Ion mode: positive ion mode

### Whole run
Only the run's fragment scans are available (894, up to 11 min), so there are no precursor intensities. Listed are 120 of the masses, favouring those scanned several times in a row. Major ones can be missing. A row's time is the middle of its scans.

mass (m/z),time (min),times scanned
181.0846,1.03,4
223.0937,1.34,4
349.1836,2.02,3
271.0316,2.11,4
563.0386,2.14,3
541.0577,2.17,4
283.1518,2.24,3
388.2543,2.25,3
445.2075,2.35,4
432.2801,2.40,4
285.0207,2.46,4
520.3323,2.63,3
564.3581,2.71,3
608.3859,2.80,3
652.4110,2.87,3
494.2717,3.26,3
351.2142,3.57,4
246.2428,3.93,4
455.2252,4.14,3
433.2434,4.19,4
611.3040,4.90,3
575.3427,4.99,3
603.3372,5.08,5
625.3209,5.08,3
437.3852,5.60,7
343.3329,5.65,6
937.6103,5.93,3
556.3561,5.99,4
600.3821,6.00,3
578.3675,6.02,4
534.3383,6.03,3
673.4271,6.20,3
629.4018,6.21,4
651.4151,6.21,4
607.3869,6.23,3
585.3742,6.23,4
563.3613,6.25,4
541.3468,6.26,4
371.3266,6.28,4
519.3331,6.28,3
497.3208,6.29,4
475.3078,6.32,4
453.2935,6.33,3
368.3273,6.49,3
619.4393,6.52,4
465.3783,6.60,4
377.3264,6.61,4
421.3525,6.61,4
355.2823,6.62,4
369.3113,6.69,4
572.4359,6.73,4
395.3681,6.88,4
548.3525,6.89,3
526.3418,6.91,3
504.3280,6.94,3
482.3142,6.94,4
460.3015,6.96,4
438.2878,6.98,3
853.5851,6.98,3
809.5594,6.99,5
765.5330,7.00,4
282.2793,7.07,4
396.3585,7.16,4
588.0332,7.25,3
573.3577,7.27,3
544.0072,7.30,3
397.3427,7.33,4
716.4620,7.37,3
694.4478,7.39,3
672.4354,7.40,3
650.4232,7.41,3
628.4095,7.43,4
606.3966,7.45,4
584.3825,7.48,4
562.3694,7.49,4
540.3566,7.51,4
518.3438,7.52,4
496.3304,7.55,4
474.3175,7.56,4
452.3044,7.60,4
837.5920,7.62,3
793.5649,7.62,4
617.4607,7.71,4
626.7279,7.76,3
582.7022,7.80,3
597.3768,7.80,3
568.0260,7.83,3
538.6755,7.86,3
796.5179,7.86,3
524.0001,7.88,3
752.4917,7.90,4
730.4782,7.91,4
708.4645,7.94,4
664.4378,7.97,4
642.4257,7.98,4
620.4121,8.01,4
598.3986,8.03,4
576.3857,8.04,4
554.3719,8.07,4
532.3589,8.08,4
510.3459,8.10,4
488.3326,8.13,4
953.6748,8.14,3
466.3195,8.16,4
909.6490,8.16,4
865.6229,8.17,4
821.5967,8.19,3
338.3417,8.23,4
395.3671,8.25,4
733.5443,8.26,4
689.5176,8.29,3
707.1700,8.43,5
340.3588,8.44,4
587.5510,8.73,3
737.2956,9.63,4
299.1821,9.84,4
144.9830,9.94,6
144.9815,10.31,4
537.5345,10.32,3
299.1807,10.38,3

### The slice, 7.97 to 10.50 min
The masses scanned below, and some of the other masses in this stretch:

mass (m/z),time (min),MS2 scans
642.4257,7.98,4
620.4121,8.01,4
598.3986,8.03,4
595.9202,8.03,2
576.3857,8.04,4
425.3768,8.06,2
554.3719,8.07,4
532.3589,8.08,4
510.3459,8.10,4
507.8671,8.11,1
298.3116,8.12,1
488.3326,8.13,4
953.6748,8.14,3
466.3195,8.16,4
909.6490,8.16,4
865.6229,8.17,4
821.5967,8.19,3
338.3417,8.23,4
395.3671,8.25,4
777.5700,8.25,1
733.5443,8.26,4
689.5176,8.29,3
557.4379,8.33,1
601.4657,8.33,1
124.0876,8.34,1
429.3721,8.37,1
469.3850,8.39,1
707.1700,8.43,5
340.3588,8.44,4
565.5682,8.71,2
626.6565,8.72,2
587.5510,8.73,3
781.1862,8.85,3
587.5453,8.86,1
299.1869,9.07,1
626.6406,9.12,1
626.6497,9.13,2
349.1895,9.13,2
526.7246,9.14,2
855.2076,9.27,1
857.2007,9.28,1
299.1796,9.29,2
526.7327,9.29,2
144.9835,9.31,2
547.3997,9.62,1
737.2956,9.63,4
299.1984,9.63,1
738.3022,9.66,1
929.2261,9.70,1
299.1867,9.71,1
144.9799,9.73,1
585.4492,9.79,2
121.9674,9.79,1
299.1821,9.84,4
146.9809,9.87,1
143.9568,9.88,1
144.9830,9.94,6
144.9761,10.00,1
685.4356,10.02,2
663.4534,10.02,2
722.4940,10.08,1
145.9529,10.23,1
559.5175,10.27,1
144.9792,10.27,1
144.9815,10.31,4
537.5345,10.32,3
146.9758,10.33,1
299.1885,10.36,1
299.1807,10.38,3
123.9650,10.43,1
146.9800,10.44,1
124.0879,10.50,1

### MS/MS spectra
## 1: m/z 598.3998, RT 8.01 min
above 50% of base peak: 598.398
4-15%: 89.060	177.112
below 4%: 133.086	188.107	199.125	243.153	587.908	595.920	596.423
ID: By mass alone: 133.086 C6H13O3+, 89.060 C4H9O2+. Possible markers: 133.086 (polyethylene glycol unit), 89.060 (polyethylene glycol unit). Formula: undetermined. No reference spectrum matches.

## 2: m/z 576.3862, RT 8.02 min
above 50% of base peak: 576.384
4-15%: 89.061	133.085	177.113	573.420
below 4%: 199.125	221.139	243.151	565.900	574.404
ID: Formula: undetermined. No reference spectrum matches.

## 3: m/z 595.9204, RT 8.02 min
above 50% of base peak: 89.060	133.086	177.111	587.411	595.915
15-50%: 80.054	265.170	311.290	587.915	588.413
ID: By mass alone: 133.086 C6H13O3+, 89.060 C4H9O2+. Possible markers: 133.086 (polyethylene glycol unit), 89.060 (polyethylene glycol unit). Formula: undetermined. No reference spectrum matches.

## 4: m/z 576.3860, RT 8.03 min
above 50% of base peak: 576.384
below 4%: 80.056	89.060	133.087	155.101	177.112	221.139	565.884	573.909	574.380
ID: By mass alone: 89.060 C4H9O2+. Possible markers: 89.060 (polyethylene glycol unit). Formula: undetermined. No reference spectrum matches.

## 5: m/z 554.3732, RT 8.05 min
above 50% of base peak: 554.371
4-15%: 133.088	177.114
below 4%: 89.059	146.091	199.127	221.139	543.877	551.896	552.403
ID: By mass alone: 89.059 C4H9O2+. Possible markers: 89.059 (polyethylene glycol unit). Formula: undetermined. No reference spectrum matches.

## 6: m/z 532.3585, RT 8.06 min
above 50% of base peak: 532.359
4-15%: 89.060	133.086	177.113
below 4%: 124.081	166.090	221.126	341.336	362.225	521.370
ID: By mass alone: 133.086 C6H13O3+, 89.060 C4H9O2+. Possible markers: 133.086 (polyethylene glycol unit), 89.060 (polyethylene glycol unit). Formula: undetermined. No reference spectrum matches.

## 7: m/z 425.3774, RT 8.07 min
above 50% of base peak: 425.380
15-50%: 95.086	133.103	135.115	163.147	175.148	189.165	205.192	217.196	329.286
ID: By mass alone: 95.086 C7H11+. Formula: undetermined. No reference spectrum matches.

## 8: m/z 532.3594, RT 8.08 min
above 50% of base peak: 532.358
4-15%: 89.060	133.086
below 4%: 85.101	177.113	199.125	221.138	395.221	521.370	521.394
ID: By mass alone: 133.086 C6H13O3+, 89.060 C4H9O2+, 85.101 C6H13+. Possible markers: 133.086 (polyethylene glycol unit), 89.060 (polyethylene glycol unit). Formula: undetermined. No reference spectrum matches.

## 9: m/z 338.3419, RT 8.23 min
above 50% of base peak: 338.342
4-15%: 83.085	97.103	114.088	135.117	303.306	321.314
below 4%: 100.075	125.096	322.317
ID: Probably FA 22:1 amide, C22H43NO, as [M+H]+.

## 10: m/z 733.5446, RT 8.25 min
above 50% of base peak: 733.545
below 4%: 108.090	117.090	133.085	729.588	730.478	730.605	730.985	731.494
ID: Ion formula C38H78NaO11+; adduct and structure open. Another ion of the same compound would help confirm this.

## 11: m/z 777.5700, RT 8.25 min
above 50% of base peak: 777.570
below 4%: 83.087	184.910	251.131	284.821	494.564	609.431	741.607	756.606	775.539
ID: Tentative composition C40H82NaO12+. Another ion of the same compound would help confirm this.

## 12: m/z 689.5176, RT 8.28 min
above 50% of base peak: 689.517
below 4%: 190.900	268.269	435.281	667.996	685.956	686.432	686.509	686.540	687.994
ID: Tentative composition C36H74NaO10+. Another ion of the same compound would help confirm this.

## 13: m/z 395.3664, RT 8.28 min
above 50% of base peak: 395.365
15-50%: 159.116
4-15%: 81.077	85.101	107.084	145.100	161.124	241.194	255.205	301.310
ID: Tentative composition C29H47+.

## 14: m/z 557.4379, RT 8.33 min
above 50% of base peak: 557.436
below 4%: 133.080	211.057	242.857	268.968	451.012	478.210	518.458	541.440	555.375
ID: Tentative composition C30H62NaO7+. Another ion of the same compound would help confirm this.

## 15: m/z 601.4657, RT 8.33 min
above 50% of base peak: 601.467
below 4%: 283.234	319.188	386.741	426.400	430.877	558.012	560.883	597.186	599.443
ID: Ion formula C32H66NaO8+; adduct and structure open. Another ion of the same compound would help confirm this.

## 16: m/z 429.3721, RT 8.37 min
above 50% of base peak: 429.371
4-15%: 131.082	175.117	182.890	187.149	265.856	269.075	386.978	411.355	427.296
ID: Tentative composition C29H49O2+.

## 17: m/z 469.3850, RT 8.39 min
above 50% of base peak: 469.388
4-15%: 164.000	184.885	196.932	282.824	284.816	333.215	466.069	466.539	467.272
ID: Tentative composition C26H54NaO5+. Another ion of the same compound would help confirm this.

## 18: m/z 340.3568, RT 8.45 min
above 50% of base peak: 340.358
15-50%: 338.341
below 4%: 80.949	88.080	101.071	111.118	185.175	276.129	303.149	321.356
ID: Ion formula C22H46NO+; adduct and structure open. A better scan would help confirm this.

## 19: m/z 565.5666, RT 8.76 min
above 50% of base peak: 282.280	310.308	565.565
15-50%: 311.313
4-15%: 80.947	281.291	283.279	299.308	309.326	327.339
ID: Ion formula C36H73N2O2+; adduct and structure open. A better scan would help confirm this.

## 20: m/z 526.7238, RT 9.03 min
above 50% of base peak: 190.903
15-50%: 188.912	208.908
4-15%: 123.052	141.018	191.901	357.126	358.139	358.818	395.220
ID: Reads as inorganic or metal-containing ion. A better scan would help confirm this.

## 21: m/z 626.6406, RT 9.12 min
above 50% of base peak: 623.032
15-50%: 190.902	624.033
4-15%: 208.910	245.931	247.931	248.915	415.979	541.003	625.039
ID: Reads as inorganic or metal-containing ion.

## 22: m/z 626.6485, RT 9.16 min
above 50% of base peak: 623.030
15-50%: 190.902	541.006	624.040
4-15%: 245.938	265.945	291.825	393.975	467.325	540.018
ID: Reads as inorganic or metal-containing ion.

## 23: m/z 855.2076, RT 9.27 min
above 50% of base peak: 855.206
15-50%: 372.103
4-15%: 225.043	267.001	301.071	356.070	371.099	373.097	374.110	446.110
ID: Tentative composition C42H40NaO18+. A better scan would help confirm this.

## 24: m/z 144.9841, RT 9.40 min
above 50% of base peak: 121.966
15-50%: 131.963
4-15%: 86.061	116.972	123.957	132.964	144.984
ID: Reads as inorganic or metal-containing ion. A better scan would help confirm this.

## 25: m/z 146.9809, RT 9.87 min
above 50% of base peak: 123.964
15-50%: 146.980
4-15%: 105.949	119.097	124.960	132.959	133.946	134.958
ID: Reads as inorganic or metal-containing ion.

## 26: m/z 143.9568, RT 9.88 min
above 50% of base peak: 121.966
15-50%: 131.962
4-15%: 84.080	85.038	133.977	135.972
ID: Reads as inorganic or metal-containing ion. A better scan would help confirm this.

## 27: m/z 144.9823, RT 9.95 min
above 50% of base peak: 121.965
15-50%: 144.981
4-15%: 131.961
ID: Reads as inorganic or metal-containing ion.

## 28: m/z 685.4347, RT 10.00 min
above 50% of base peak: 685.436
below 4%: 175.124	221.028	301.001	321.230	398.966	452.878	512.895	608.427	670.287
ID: Ion formula C42H63NaO4P+; adduct and structure open. Another ion of the same compound would help confirm this.

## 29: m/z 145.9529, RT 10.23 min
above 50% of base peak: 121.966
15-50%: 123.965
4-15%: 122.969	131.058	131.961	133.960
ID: Reads as inorganic or metal-containing ion.

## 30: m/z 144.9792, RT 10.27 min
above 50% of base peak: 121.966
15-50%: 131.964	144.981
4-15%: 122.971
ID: Reads as inorganic or metal-containing ion.

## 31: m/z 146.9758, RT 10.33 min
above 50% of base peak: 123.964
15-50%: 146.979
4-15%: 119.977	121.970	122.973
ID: Reads as inorganic or metal-containing ion.

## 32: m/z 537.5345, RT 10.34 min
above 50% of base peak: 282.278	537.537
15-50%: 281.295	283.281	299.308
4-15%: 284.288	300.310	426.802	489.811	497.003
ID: C34H69N2O2+; most likely C34H68N2O2 as [M+H]+. No structure assigned. A better scan would help confirm this.
Annotated peaks:
537.537 = C34H69N2O2+ precursor
282.278 = C18H36NO+
281.295 = C18H37N2+
Ranked candidates for C34H68N2O2 [M+H]+:
0.31 N-[2-(hexadecanoylamino)ethyl]hexadecanamide, CCCCCCCCCCCCCCCC(=O)NCCNC(=O)CCCCCCCCCCCCCCC
0.04 2-hexyl-N-[2-(2-hexyldecanoylamino)ethyl]decanamide, CCCCCCCCC(CCCCCC)C(=O)NCCNC(=O)C(CCCCCC)CCCCCCCC
0.65 none of these

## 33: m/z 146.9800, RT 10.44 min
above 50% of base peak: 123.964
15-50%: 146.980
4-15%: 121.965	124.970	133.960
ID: Reads as inorganic or metal-containing ion.

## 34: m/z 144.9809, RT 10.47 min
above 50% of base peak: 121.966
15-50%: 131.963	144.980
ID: Reads as inorganic or metal-containing ion.

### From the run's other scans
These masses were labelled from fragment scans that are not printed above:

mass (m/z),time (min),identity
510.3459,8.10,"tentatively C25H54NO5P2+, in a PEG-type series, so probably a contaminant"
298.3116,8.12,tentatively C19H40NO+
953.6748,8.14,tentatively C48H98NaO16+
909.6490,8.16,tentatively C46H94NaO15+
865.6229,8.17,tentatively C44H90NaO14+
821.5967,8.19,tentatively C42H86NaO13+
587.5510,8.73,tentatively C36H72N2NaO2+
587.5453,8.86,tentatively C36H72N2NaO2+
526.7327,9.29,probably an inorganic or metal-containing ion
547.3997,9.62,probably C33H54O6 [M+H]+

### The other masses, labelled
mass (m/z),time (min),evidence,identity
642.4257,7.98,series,"likely an ethoxylated polymer, one of a series 44.026 Da apart in neutral mass"
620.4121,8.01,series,"likely an ethoxylated polymer, one of a series 44.026 Da apart in neutral mass"
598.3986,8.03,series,"likely an ethoxylated polymer, one of a series 44.026 Da apart in neutral mass"
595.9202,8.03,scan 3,unlabelled
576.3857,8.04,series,"likely an ethoxylated polymer, one of a series 44.026 Da apart in neutral mass"
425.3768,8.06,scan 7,unlabelled
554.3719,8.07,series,"likely an ethoxylated polymer, one of a series 44.026 Da apart in neutral mass"
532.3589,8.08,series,"likely an ethoxylated polymer, one of a series 44.026 Da apart in neutral mass"
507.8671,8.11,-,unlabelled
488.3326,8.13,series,"likely an ethoxylated polymer, one of a series 44.026 Da apart in neutral mass"
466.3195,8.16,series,"likely an ethoxylated polymer, one of a series 44.026 Da apart in neutral mass"
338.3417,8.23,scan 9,"likely FA 22:1 amide, C22H43NO [M+H]+, usually a lab contaminant"
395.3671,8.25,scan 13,tentatively C29H47+
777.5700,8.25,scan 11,tentatively C40H82NaO12+
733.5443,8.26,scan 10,probably C38H78NaO11+
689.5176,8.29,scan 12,tentatively C36H74NaO10+
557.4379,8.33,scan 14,tentatively C30H62NaO7+
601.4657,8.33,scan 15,probably C32H66NaO8+
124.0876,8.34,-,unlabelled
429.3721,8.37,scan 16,tentatively C29H49O2+
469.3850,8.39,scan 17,tentatively C26H54NaO5+
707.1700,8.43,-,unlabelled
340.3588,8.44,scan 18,probably C22H46NO+
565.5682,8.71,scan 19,probably C36H73N2O2+
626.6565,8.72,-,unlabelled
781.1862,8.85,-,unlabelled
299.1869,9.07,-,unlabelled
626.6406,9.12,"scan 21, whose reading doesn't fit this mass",unlabelled
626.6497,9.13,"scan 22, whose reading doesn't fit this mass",unlabelled
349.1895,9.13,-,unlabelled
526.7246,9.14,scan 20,probably an inorganic or metal-containing ion
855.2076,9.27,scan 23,tentatively C42H40NaO18+
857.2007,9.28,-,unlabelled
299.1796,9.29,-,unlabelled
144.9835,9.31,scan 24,probably an inorganic or metal-containing ion
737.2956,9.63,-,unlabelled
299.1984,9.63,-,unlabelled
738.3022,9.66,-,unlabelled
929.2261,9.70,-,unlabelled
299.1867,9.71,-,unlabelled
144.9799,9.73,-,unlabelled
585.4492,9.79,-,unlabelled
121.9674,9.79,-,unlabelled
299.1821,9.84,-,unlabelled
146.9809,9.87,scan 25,probably an inorganic or metal-containing ion
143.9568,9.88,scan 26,probably an inorganic or metal-containing ion
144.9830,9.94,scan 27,probably an inorganic or metal-containing ion
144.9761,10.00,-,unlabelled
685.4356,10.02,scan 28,probably C42H63NaO4P+
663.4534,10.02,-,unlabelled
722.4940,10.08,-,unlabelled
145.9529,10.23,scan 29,probably an inorganic or metal-containing ion
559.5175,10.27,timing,probably [M+Na]+ of the molecule that gives 537.5345 (C34H68N2O2)
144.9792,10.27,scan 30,probably an inorganic or metal-containing ion
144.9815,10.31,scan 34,probably an inorganic or metal-containing ion
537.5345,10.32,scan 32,probably C34H68N2O2 [M+H]+
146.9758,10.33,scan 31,probably an inorganic or metal-containing ion
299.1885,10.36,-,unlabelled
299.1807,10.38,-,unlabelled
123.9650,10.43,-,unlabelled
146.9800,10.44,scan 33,probably an inorganic or metal-containing ion
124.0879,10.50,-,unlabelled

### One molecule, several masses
- At 10.32 min, 2 masses probably come from one molecule, C34H68N2O2: 537.5345 [M+H]+ and 559.5175 [M+Na]+.